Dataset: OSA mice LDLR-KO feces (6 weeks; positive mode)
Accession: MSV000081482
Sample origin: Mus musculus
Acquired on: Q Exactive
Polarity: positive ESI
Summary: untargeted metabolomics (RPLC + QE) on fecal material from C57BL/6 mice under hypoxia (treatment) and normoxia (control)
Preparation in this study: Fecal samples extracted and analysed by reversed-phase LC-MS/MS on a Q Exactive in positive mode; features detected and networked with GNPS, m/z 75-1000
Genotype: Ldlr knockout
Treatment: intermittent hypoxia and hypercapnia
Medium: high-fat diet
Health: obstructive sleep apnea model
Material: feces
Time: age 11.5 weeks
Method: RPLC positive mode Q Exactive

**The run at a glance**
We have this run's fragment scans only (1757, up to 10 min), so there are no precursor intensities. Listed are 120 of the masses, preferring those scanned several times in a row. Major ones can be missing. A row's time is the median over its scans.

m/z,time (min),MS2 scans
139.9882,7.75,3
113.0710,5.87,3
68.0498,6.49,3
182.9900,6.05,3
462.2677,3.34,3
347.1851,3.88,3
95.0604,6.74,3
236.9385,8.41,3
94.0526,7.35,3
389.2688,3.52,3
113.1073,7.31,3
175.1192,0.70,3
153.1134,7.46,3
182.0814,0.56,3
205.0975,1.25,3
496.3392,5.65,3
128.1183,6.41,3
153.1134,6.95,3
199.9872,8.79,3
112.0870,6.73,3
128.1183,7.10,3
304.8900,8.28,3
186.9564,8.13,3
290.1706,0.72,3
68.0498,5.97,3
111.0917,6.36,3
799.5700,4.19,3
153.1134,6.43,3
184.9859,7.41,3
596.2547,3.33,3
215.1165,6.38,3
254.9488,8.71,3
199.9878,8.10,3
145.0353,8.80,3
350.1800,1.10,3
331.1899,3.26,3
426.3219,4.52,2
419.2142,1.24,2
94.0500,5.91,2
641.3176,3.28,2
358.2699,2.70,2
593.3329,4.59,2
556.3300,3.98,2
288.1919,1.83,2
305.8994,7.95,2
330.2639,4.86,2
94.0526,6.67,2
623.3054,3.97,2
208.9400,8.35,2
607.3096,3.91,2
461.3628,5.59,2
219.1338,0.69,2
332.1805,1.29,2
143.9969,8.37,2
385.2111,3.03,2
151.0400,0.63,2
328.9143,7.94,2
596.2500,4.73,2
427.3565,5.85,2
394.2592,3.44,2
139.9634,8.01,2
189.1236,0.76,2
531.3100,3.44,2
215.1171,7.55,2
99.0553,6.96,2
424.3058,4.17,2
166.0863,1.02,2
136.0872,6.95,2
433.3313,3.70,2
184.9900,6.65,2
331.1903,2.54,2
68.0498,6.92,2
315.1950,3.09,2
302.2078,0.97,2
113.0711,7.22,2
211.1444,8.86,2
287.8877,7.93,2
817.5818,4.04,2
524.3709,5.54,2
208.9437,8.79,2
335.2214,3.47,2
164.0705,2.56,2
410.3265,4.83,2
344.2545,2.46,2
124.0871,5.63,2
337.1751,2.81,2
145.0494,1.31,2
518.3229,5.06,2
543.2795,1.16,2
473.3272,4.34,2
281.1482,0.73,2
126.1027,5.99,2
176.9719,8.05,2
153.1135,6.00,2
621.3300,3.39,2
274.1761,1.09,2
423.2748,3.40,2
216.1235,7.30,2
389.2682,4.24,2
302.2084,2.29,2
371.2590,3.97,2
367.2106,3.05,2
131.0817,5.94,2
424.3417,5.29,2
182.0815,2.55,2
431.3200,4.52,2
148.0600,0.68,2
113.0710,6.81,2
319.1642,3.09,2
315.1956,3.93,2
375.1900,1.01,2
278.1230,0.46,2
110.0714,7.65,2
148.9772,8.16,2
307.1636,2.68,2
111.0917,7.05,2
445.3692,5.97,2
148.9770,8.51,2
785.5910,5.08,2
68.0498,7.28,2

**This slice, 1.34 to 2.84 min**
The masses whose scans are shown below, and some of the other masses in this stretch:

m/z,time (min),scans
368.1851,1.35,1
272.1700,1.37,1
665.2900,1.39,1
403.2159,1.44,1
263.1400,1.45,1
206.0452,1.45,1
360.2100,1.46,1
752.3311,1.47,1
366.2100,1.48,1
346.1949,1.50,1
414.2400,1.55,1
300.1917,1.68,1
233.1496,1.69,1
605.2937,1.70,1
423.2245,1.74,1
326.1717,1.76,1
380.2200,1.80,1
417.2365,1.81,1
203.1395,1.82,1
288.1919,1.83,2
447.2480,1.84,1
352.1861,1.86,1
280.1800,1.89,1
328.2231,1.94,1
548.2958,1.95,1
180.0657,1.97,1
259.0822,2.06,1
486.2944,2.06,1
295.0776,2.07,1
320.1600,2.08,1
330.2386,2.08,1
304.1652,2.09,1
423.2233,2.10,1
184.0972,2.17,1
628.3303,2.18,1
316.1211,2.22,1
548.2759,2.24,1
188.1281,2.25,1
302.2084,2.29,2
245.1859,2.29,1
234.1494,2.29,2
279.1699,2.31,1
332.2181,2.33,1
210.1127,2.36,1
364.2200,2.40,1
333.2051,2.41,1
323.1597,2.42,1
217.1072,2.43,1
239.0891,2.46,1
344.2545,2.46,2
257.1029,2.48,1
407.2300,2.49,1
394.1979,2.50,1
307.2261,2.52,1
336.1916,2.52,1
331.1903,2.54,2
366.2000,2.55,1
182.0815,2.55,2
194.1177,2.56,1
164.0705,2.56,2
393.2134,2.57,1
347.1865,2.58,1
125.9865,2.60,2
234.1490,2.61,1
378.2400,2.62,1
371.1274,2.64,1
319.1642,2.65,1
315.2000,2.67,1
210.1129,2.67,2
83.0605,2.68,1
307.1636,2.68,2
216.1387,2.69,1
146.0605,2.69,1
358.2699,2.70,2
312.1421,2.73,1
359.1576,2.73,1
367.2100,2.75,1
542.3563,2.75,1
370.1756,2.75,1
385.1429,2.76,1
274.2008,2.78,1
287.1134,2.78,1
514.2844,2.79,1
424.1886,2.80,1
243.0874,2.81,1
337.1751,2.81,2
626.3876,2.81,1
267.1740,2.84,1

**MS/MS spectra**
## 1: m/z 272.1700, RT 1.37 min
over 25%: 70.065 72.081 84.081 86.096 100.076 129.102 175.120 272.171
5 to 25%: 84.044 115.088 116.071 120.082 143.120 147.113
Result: Small ions: 116.071 C5H10NO2+, 86.096 C5H12N+, 84.081 C5H10N+, 84.044 C4H6NO+, 72.081 C4H10N+, 70.065 C4H8N+.

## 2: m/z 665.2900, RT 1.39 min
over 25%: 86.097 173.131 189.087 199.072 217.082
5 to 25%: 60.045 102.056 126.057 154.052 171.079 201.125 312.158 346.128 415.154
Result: Small ions: 102.056 C4H8NO2+, 86.097 C5H12N+, 60.045 C2H6NO+.

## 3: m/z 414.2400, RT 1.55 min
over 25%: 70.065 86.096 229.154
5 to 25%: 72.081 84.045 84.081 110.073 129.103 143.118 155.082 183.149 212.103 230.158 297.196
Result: Candidate ion formulas, none certain: C23H32N3O4+, score 0.09. Small ions: 86.096 C5H12N+, 84.081 C5H10N+, 84.045 C4H6NO+, 72.081 C4H10N+, 70.065 C4H8N+.

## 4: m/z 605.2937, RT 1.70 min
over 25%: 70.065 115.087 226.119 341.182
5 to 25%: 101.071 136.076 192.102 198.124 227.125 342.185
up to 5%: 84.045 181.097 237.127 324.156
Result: Likely formula C28H40N6O9 ([M+H]+, ion C28H41N6O9+).
Peak formulas, by exact mass:
  70.065 C4H8N+
  84.045 C4H6NO+
  101.071 C4H9N2O+
  115.087 C5H11N2O+
  136.076 C8H10NO+
  181.097 C9H13N2O2+
  192.102 C11H14NO2+
  198.124 C9H16N3O2+
  226.119 C10H16N3O3+
  324.156 C15H22N3O5+
Structure candidates for C28H40N6O9 [M+H]+, most likely first:
  0.08 CC(O)C(N)C(=O)NC(Cc1ccc(O)cc1)C(=O)N1CCCC1C(=O)NC(CCC(N)=O)C(=O)N1CCCC1C(=O)O (in silico)
  0.04 CC(O)C(NC(=O)C(N)Cc1ccc(O)cc1)C(=O)N1CCCC1C(=O)NC(CCC(N)=O)C(=O)N1CCCC1C(=O)O (in silico)
  0.88 not listed

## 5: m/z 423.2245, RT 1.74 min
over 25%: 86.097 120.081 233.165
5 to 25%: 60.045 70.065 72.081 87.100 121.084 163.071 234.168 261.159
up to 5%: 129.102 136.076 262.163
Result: Likely formula C20H30N4O6 ([M+H]+, ion C20H31N4O6+).
Peak formulas, by exact mass:
  60.045 C2H6NO+
  70.065 C4H8N+
  72.081 C4H10N+
  86.097 C5H12N+
  120.081 C8H10N+
  163.071 C5H11N2O4+
  233.165 C14H21N2O+
  261.159 C15H21N2O2+
Structure candidates for C20H30N4O6 [M+H]+, most likely first:
  0.18 CCC(C)C(NC(=O)C(N)Cc1ccccc1)C(=O)NC(CO)C(=O)NCC(=O)O (in silico)
  0.82 not listed

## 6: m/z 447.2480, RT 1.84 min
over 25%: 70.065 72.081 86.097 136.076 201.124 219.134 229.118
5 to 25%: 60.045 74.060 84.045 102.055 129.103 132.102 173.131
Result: Likely formula C19H34N4O8 ([M+H]+, ion C19H35N4O8+).
Peak formulas, by exact mass:
  60.045 C2H6NO+
  70.065 C4H8N+
  72.081 C4H10N+
  74.060 C3H8NO+
  84.045 C4H6NO+
  86.097 C5H12N+
  102.055 C4H8NO2+
  129.103 C6H13N2O+
  132.102 C6H14NO2+
  136.076 C8H10NO+
  173.131 C13H17+
  201.124 C9H17N2O3+
  219.134 C9H19N2O4+
  229.118 C10H17N2O4+

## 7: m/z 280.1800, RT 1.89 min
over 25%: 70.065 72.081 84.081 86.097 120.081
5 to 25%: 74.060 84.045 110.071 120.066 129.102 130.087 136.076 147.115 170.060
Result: Small ions: 120.081 C8H10N+, 86.097 C5H12N+, 84.081 C5H10N+, 74.060 C3H8NO+, 72.081 C4H10N+, 70.065 C4H8N+.

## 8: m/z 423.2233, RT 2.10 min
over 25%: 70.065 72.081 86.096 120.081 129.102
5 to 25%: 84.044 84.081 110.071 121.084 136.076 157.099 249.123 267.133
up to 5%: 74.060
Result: Likely formula C20H30N4O6 ([M+H]+, ion C20H31N4O6+).
Peak formulas, by exact mass:
  70.065 C4H8N+
  72.081 C4H10N+
  74.060 C3H8NO+
  84.044 C4H6NO+
  84.081 C5H10N+
  86.096 C5H12N+
  110.071 C5H8N3+
  120.081 C8H10N+
  129.102 C6H13N2O+
  136.076 C8H10NO+
  249.123 C13H17N2O3+
  267.133 C13H19N2O4+

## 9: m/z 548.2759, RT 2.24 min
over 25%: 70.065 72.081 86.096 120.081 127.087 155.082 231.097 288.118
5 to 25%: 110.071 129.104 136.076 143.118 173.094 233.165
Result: Small ions: 120.081 C8H10N+, 86.096 C5H12N+, 72.081 C4H10N+, 70.065 C4H8N+.

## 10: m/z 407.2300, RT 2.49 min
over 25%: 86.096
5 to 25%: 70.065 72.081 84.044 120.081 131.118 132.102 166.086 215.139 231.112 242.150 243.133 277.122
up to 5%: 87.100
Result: Tentatively Leu-Gln-Phe, CC(C)CC(N)C(=O)NC(CCC(N)=O)C(=O)NC(Cc1ccccc1)C(=O)O or a related isomer (C20H30N4O5, [M+H]+). Class: Polypeptides.
Peak formulas, by exact mass:
  70.065 C4H8N+
  72.081 C4H10N+
  84.044 C4H6NO+
  86.096 C5H12N+
  120.081 C8H10N+
  131.118 C6H15N2O+
  132.102 C6H14NO2+
  166.086 C9H12NO2+
  215.139 C10H19N2O3+
  231.112 C13H15N2O2+
  242.150 C11H20N3O3+
  243.133 C11H19N2O4+

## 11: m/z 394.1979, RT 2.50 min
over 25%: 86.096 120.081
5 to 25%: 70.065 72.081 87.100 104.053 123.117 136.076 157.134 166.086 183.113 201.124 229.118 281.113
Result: Likely formula C19H27N3O6 ([M+H]+, ion C19H28N3O6+).
Peak formulas, by exact mass:
  70.065 C4H8N+
  72.081 C4H10N+
  86.096 C5H12N+
  120.081 C8H10N+
  123.117 C9H15+
  136.076 C8H10NO+
  157.134 C8H17N2O+
  166.086 C9H12NO2+
  183.113 C9H15N2O2+
  201.124 C9H17N2O3+
  229.118 C10H17N2O4+
  281.113 C13H17N2O5+

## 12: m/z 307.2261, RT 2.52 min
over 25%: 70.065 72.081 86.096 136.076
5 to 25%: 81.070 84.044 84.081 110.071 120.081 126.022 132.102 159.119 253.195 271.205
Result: Neutral losses: 2 H2O to 271.205, 3 H2O to 253.195. Small ions: 86.096 C5H12N+, 84.081 C5H10N+, 84.044 C4H6NO+, 81.070 C6H9+, 72.081 C4H10N+, 70.065 C4H8N+.

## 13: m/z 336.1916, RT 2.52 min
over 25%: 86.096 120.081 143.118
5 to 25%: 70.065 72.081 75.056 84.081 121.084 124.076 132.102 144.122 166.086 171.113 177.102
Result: Tentatively Gly-Leu-Phe, CC(C)CC(NC(=O)CN)C(=O)NC(Cc1ccccc1)C(=O)O or a related isomer (C17H25N3O4, [M+H]+).
Peak formulas, by exact mass:
  70.065 C4H8N+
  72.081 C4H10N+
  75.056 C2H7N2O+
  84.081 C5H10N+
  86.096 C5H12N+
  120.081 C8H10N+
  124.076 C7H10NO+
  132.102 C6H14NO2+
  143.118 C7H15N2O+
  166.086 C9H12NO2+
  171.113 C8H15N2O2+
  177.102 C10H13N2O+
Structure candidates for C17H25N3O4 [M+H]+, most likely first:
  0.29 Gly-Leu-Phe, CC(C)CC(NC(=O)CN)C(=O)NC(Cc1ccccc1)C(=O)O
  0.05 Gly-Phe-Leu, CC(C)CC(NC(=O)C(Cc1ccccc1)NC(=O)CN)C(=O)O
  0.05 Gly-Phe-Ile, CCC(C)C(NC(=O)C(Cc1ccccc1)NC(=O)CN)C(=O)O
  0.05 Gly-Ile-Phe, CCC(C)C(NC(=O)CN)C(=O)NC(Cc1ccccc1)C(=O)O
  0.56 not listed

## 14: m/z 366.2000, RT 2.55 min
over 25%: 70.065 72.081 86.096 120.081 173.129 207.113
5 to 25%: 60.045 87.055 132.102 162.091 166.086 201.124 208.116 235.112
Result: Likely formula C18H27N3O5 ([M+H]+, ion C18H28N3O5+). Class: Polypeptides.
Peak formulas, by exact mass:
  60.045 C2H6NO+
  70.065 C4H8N+
  72.081 C4H10N+
  86.096 C5H12N+
  87.055 C3H7N2O+
  120.081 C8H10N+
  132.102 C6H14NO2+
  162.091 C10H12NO+
  166.086 C9H12NO2+
  173.129 C8H17N2O2+
  201.124 C9H17N2O3+
  207.113 C11H15N2O2+
  235.112 C17H15O+
Structure candidates for C18H27N3O5 [M+H]+, most likely first:
  0.04 Leu-Ser-Phe, CC(C)CC(N)C(=O)NC(CO)C(=O)NC(Cc1ccccc1)C(=O)O
  0.03 Ser-Phe-Ile, CCC(C)C(NC(=O)C(Cc1ccccc1)NC(=O)C(N)CO)C(=O)O
  0.03 Ser-Ile-Phe, CCC(C)C(NC(=O)C(N)CO)C(=O)NC(Cc1ccccc1)C(=O)O
  0.90 not listed

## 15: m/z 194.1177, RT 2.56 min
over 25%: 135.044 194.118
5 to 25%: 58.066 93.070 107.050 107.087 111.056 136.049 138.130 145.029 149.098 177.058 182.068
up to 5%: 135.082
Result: Likely formula C11H15NO2 ([M+H]+, ion C11H16NO2+).
Peak formulas, by exact mass:
  58.066 C3H8N+
  93.070 C7H9+
  107.050 C7H7O+ (C4H9NO lost)
  107.087 C8H11+ (C3H5NO2 lost)
  135.044 C8H7O2+ (C3H9N lost)
  194.118 precursor

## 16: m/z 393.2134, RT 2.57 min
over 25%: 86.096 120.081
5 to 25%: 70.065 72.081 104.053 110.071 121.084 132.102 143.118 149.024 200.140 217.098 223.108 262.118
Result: Likely formula C19H28N4O5 ([M+H]+, ion C19H29N4O5+). Class: Polypeptides.
Peak formulas, by exact mass:
  70.065 C4H8N+
  72.081 C4H10N+
  86.096 C5H12N+
  110.071 C5H8N3+
  120.081 C8H10N+
  132.102 C6H14NO2+
  143.118 C7H15N2O+
  149.024 C8H5O3+
  200.140 C9H18N3O2+
  217.098 C12H13N2O2+
  223.108 C11H15N2O3+
  262.118 C13H16N3O3+

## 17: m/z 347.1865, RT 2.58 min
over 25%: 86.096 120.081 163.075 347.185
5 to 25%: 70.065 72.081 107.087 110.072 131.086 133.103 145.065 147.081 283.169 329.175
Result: Neutral losses: H2O to 329.175. Small ions: 131.086 C10H11+, 120.081 C8H10N+, 107.087 C8H11+, 86.096 C5H12N+, 72.081 C4H10N+, 70.065 C4H8N+.

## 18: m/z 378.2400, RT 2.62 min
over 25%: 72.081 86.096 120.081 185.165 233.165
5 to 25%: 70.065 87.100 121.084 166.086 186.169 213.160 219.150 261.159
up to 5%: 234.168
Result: Likely formula C20H31N3O4 ([M+H]+, ion C20H32N3O4+).
Peak formulas, by exact mass:
  70.065 C4H8N+
  72.081 C4H10N+
  86.096 C5H12N+
  120.081 C8H10N+
  166.086 C9H12NO2+
  185.165 C10H21N2O+
  213.160 C11H21N2O2+
  219.150 C13H19N2O+
  233.165 C14H21N2O+
  261.159 C15H21N2O2+
Structure candidates for C20H31N3O4 [M+H]+, most likely first:
  0.19 Val-Leu-Phe, CC(C)CC(NC(=O)C(N)C(C)C)C(=O)NC(Cc1ccccc1)C(=O)O
  0.08 Val-Ile-Phe, CCC(C)C(NC(=O)C(N)C(C)C)C(=O)NC(Cc1ccccc1)C(=O)O
  0.73 not listed

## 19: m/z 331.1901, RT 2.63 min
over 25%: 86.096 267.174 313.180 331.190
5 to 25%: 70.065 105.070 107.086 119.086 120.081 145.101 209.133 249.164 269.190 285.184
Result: Neutral losses: H2O to 313.180, CH2O2 to 285.184, CH2O2 + H2O to 267.174. Small ions: 145.101 C11H13+, 120.081 C8H10N+, 119.086 C9H11+, 107.086 C8H11+, 105.070 C8H9+, 86.096 C5H12N+, 70.065 C4H8N+.

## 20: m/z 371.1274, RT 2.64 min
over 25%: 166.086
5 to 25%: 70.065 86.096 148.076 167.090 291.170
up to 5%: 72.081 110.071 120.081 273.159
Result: Candidate ion formulas, none certain: C16H23N2O6S+, score 0.21. Small ions: 86.096 C5H12N+, 70.065 C4H8N+.

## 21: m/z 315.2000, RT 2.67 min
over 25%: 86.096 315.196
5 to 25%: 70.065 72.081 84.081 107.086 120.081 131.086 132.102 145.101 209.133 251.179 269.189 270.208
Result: Small ions: 107.086 C8H11+, 86.096 C5H12N+, 84.081 C5H10N+, 72.081 C4H10N+, 70.065 C4H8N+.

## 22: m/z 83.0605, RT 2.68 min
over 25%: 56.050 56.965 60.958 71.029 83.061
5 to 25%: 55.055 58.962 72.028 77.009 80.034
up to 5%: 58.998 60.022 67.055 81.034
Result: Ion formula C4H7N2+; adduct and structure open. A better scan would help confirm this. Some main peaks are unassigned, so the spectrum may be mixed.

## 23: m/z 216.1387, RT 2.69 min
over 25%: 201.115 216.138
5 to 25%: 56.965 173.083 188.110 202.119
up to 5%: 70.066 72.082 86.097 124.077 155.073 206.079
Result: Likely formula C14H17NO ([M+H]+, ion C14H18NO+).
Peak formulas, by exact mass:
  70.066 C4H8N+
  216.138 precursor
Structure candidates for C14H17NO [M+H]+, most likely first:
  0.06 6-methoxy-4a-methyl-1,2,3,4-tetrahydrocarbazole, COc1ccc2c(c1)C1(C)CCCCC1=N2
  0.05 7-methoxy-9-methyl-1,2,3,4-tetrahydrocarbazole, COc1ccc2c3c(n(C)c2c1)CCCC3
  0.05 8-methoxy-5-methyl-2,3,4,9-tetrahydro-1H-carbazole, COc1ccc(C)c2c3c([nH]c12)CCCC3
  0.04 COc1cc2c3c(c1)c(C)c(C)n3CCC2
  0.04 8-methoxy-9-methyl-1,2,3,4-tetrahydrocarbazole, COc1cccc2c3c(n(C)c12)CCCC3
  0.76 not listed

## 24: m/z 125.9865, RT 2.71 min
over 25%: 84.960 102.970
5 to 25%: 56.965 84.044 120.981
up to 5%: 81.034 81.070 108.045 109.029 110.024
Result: Reads as calcium adduct ion (CaC3H4NO2+).

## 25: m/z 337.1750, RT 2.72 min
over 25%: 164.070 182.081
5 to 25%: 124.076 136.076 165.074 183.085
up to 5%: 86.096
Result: Likely formula C17H24N2O5 ([M+H]+, ion C17H25N2O5+). This ion alone may not settle the call.
Peak formulas, by exact mass:
  86.096 C5H12N+
  124.076 C7H10NO+
  136.076 C8H10NO+
  164.070 C9H10NO2+
  182.081 C9H12NO3+

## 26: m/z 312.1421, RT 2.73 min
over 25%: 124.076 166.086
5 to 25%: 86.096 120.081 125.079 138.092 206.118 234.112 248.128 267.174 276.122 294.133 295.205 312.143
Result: Best ion formula, uncertain: C15H22NO6+. A better scan would help confirm this.
Peak formulas, by exact mass:
  86.096 C5H12N+
  120.081 C8H10N+
  124.076 C7H10NO+
  138.092 C8H12NO+
  166.086 C9H12NO2+
  206.118 C12H16NO2+
  234.112 C13H16NO3+ (C2H6O3 lost)
  248.128 C14H18NO3+ (CH2O2 + H2O lost)
  276.122 C15H18NO4+ (2 H2O lost)
  294.133 C15H20NO5+ (H2O lost)
  312.143 precursor

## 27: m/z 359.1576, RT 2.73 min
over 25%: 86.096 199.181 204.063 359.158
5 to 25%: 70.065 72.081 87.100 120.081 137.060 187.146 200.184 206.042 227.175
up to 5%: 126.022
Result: Comes out with scan 25, and together they fit one molecule, C17H24N2O5, as [M+H]+ there and [M+Na]+ here. The ion is then C17H24N2NaO5+.
Peak formulas, by exact mass:
  70.065 C4H8N+
  72.081 C4H10N+
  86.096 C5H12N+
  120.081 C8H10N+
  137.060 C8H9O2+
  204.063 C9H11NNaO3+
  206.042 C8H9NNaO4+
  359.158 precursor

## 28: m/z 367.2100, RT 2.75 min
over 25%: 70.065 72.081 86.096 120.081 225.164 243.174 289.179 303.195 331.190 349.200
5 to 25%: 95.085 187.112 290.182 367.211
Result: Neutral losses: H2O to 349.200, 2 H2O to 331.190, CH2O2 + H2O to 303.195. Small ions: 120.081 C8H10N+, 95.085 C7H11+, 86.096 C5H12N+, 72.081 C4H10N+, 70.065 C4H8N+.

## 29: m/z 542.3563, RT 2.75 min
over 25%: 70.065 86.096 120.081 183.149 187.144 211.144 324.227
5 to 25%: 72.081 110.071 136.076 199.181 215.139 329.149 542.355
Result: Tentatively CCC(C)C(NC(=O)C(N)CC(C)C)C(=O)NC(C(=O)NC(C(=O)N1CCCC1C(=O)O)C(C)O)C(C)C or a related isomer (C26H47N5O7, [M+H]+).
Peak formulas, by exact mass:
  70.065 C4H8N+
  72.081 C4H10N+
  86.096 C5H12N+
  110.071 C5H8N3+
  120.081 C8H10N+
  136.076 C8H10NO+
  183.149 C10H19N2O+
  187.144 C9H19N2O2+
  199.181 C11H23N2O+
  211.144 C11H19N2O2+
  215.139 C10H19N2O3+
  324.227 C17H30N3O3+
  542.355 precursor

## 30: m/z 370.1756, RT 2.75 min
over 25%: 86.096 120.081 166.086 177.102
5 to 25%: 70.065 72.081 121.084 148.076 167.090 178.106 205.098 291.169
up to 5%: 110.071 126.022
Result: Tentatively Gly-Phe-Phe, NCC(=O)NC(Cc1ccccc1)C(=O)NC(Cc1ccccc1)C(=O)O or a related isomer (C20H23N3O4, [M+H]+).
Peak formulas, by exact mass:
  70.065 C4H8N+
  72.081 C4H10N+
  86.096 C5H12N+
  120.081 C8H10N+
  148.076 C9H10NO+
  166.086 C9H12NO2+
  177.102 C10H13N2O+
  205.098 C11H13N2O2+

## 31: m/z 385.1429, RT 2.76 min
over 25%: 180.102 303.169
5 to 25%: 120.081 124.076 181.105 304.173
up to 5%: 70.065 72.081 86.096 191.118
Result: Candidate ion formulas, none certain: C17H25N2O6S+, score 0.20. Small ions: 120.081 C8H10N+.

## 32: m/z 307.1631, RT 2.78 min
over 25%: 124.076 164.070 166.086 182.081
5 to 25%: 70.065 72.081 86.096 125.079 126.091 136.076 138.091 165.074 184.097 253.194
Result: Best ion formula, uncertain: C16H23N2O4+. A better scan would help confirm this.
Peak formulas, by exact mass:
  70.065 C4H8N+
  72.081 C4H10N+
  86.096 C5H12N+
  124.076 C7H10NO+
  126.091 C7H12NO+
  136.076 C8H10NO+
  138.091 C8H12NO+
  164.070 C9H10NO2+
  166.086 C9H12NO2+
  182.081 C9H12NO3+
  184.097 C9H14NO3+

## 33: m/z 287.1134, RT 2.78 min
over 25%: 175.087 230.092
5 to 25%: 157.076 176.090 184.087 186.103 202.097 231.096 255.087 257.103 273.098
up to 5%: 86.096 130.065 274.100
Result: Best ion formula, uncertain: C14H15N4O3+.
Peak formulas, by exact mass:
  130.065 C9H8N+
  157.076 C10H9N2+
  175.087 C10H11N2O+
  184.087 C11H10N3+
  186.103 C11H12N3+
  202.097 C11H12N3O+ (C3H3NO2 lost)
  230.092 C12H12N3O2+ (C2H3NO lost)
  255.087 C13H11N4O2+ (CH4O lost)
  257.103 C13H13N4O2+ (CH2O lost)
  273.098 C13H13N4O3+ (CH2 lost)

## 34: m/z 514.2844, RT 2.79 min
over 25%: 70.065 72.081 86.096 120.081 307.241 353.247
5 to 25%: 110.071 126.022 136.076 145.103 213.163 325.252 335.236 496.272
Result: Tentatively CC(CCC(=O)NCCS(=O)(=O)O)C1CCC2C3C(O)CC4CC(O)CCC4(C)C3CC(=O)C12C or a related isomer (C26H43NO7S, [M+H]+). A better scan would help confirm this.
Peak formulas, by exact mass:
  70.065 C4H8N+
  72.081 C4H10N+
  86.096 C5H12N+
  120.081 C8H10N+
  126.022 C2H8NO3S+
  136.076 C8H10NO+
  213.163 C16H21+
  307.241 C23H31+
  325.252 C23H33O+
  335.236 C24H31O+
  353.247 C24H33O2+
  496.272 C26H42NO6S+ (H2O lost)
Structure candidates for C26H43NO7S [M+H]+, most likely first:
  0.38 CC(CCC(=O)NCCS(=O)(=O)O)C1CCC2C3C(O)CC4CC(O)CCC4(C)C3CC(=O)C12C
  0.62 not listed

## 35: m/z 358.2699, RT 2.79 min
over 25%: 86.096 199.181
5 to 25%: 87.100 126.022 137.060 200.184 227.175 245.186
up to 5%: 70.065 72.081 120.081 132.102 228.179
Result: Likely formula C18H35N3O4 ([M+H]+, ion C18H36N3O4+).
Peak formulas, by exact mass:
  70.065 C4H8N+
  72.081 C4H10N+
  86.096 C5H12N+
  137.060 C8H9O2+
  199.181 C11H23N2O+
  227.175 C12H23N2O2+
  245.186 C12H25N2O3+
Structure candidates for C18H35N3O4 [M+H]+, most likely first:
  0.15 Leu-leu-leu, CC(C)CC(N)C(=O)NC(CC(C)C)C(=O)NC(CC(C)C)C(=O)O
  0.04 Ile-Ile-Ile, CCC(C)C(N)C(=O)NC(C(=O)NC(C(=O)O)C(C)CC)C(C)CC
  0.81 not listed

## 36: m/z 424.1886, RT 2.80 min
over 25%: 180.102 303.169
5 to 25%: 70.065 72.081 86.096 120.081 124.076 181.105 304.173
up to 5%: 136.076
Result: Candidate ion formulas, none certain: C20H30N3O5S+, score 0.11. Small ions: 120.081 C8H10N+, 86.096 C5H12N+, 72.081 C4H10N+, 70.065 C4H8N+.

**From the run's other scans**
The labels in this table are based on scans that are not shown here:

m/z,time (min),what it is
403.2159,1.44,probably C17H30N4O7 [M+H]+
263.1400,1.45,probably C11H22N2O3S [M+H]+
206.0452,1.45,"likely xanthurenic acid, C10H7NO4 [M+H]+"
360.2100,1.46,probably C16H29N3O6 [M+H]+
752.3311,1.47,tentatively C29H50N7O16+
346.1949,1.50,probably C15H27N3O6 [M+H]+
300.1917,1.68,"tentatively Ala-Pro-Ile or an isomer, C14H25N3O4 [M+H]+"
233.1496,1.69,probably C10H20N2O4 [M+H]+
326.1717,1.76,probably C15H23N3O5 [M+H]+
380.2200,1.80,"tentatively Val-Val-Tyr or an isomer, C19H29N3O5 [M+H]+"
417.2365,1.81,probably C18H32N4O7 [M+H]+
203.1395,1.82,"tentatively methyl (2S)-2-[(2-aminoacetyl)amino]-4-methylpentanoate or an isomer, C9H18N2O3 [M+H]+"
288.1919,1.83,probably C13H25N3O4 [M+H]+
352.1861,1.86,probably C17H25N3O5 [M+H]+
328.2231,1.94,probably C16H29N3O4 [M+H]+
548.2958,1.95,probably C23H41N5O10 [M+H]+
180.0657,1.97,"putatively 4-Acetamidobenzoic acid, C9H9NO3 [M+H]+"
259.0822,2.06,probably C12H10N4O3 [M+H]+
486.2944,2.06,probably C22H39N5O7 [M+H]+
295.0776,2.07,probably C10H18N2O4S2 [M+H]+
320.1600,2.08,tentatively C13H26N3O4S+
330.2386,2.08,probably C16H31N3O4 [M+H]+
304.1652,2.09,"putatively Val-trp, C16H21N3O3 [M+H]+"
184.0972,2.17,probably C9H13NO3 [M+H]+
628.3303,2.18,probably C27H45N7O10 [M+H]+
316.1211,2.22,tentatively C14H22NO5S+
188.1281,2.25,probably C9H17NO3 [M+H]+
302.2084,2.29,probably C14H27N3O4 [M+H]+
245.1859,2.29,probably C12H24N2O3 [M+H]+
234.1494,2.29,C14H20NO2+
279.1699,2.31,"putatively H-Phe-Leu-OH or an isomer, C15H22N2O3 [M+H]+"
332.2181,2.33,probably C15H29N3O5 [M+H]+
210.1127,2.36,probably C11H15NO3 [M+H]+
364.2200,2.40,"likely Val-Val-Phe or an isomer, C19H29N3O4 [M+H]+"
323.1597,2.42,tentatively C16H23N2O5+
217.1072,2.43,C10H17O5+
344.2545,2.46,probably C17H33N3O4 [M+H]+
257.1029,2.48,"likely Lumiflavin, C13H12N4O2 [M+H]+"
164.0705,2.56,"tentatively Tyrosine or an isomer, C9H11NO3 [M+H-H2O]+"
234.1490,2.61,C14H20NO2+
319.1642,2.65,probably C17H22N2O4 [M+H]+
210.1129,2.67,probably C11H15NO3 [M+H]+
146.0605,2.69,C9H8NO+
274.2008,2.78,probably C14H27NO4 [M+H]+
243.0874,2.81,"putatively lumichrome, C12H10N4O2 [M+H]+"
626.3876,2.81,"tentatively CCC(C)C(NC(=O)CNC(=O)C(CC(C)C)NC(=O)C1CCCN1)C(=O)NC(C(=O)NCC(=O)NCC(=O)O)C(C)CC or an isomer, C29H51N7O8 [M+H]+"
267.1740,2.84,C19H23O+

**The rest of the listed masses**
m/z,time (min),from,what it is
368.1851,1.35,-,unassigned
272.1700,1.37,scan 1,unassigned
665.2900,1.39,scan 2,unassigned
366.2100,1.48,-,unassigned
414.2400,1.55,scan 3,unassigned
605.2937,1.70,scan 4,probably C28H40N6O9 [M+H]+
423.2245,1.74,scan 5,probably C20H30N4O6 [M+H]+
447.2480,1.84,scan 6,probably C19H34N4O8 [M+H]+
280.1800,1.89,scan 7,unassigned
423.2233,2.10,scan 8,probably C20H30N4O6 [M+H]+
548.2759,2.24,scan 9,unassigned
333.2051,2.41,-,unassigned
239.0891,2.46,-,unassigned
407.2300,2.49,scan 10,"tentatively Leu-Gln-Phe or an isomer, C20H30N4O5 [M+H]+"
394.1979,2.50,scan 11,probably C19H27N3O6 [M+H]+
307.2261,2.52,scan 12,unassigned
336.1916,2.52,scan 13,"tentatively Gly-Leu-Phe or an isomer, C17H25N3O4 [M+H]+"
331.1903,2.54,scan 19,unassigned
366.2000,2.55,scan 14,probably C18H27N3O5 [M+H]+
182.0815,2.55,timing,probably [M+H]+ of the molecule that gives 164.0705 (tentatively Tyrosine or an isomer)
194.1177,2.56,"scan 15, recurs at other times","probably C11H15NO2 [M+H]+ (perhaps background, or a peak's tail)"
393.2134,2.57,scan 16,probably C19H28N4O5 [M+H]+
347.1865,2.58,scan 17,unassigned
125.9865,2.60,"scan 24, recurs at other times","probably a calcium adduct ion (perhaps background, or a peak's tail)"
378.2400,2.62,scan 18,probably C20H31N3O4 [M+H]+
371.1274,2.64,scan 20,unassigned
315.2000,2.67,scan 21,unassigned
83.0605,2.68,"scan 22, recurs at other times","probably C4H7N2+ (the spectrum may be mixed) (perhaps background, or a peak's tail)"
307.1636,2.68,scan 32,tentatively C16H23N2O4+
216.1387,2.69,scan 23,probably C14H17NO [M+H]+
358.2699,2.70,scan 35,probably C18H35N3O4 [M+H]+
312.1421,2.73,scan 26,tentatively C15H22NO6+
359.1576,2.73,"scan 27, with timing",probably [M+Na]+ of the molecule that gives 337.1751 (C17H24N2O5)
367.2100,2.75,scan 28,unassigned
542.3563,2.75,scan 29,"tentatively CCC(C)C(NC(=O)C(N)CC(C)C)C(=O)NC(C(=O)NC(C(=O)N1CCCC1C(=O)O)C(C)O)C(C)C or an isomer, C26H47N5O7 [M+H]+"
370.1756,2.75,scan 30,"tentatively Gly-Phe-Phe or an isomer, C20H23N3O4 [M+H]+"
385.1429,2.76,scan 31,unassigned
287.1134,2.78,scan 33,tentatively C14H15N4O3+
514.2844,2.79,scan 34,"tentatively CC(CCC(=O)NCCS(=O)(=O)O)C1CCC2C3C(O)CC4CC(O)CCC4(C)C3CC(=O)C12C or an isomer, C26H43NO7S [M+H]+"
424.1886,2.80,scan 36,unassigned
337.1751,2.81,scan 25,probably C17H24N2O5 [M+H]+

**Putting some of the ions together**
- At 2.56 min, 2 masses probably come from one molecule, tentatively Tyrosine or an isomer (C9H11NO3): 164.0705 [M+H-H2O]+ and 182.0815 [M+H]+.
- At 2.81 min, 2 masses probably come from one molecule, C17H24N2O5: 337.1751 [M+H]+ and 359.1576 [M+Na]+.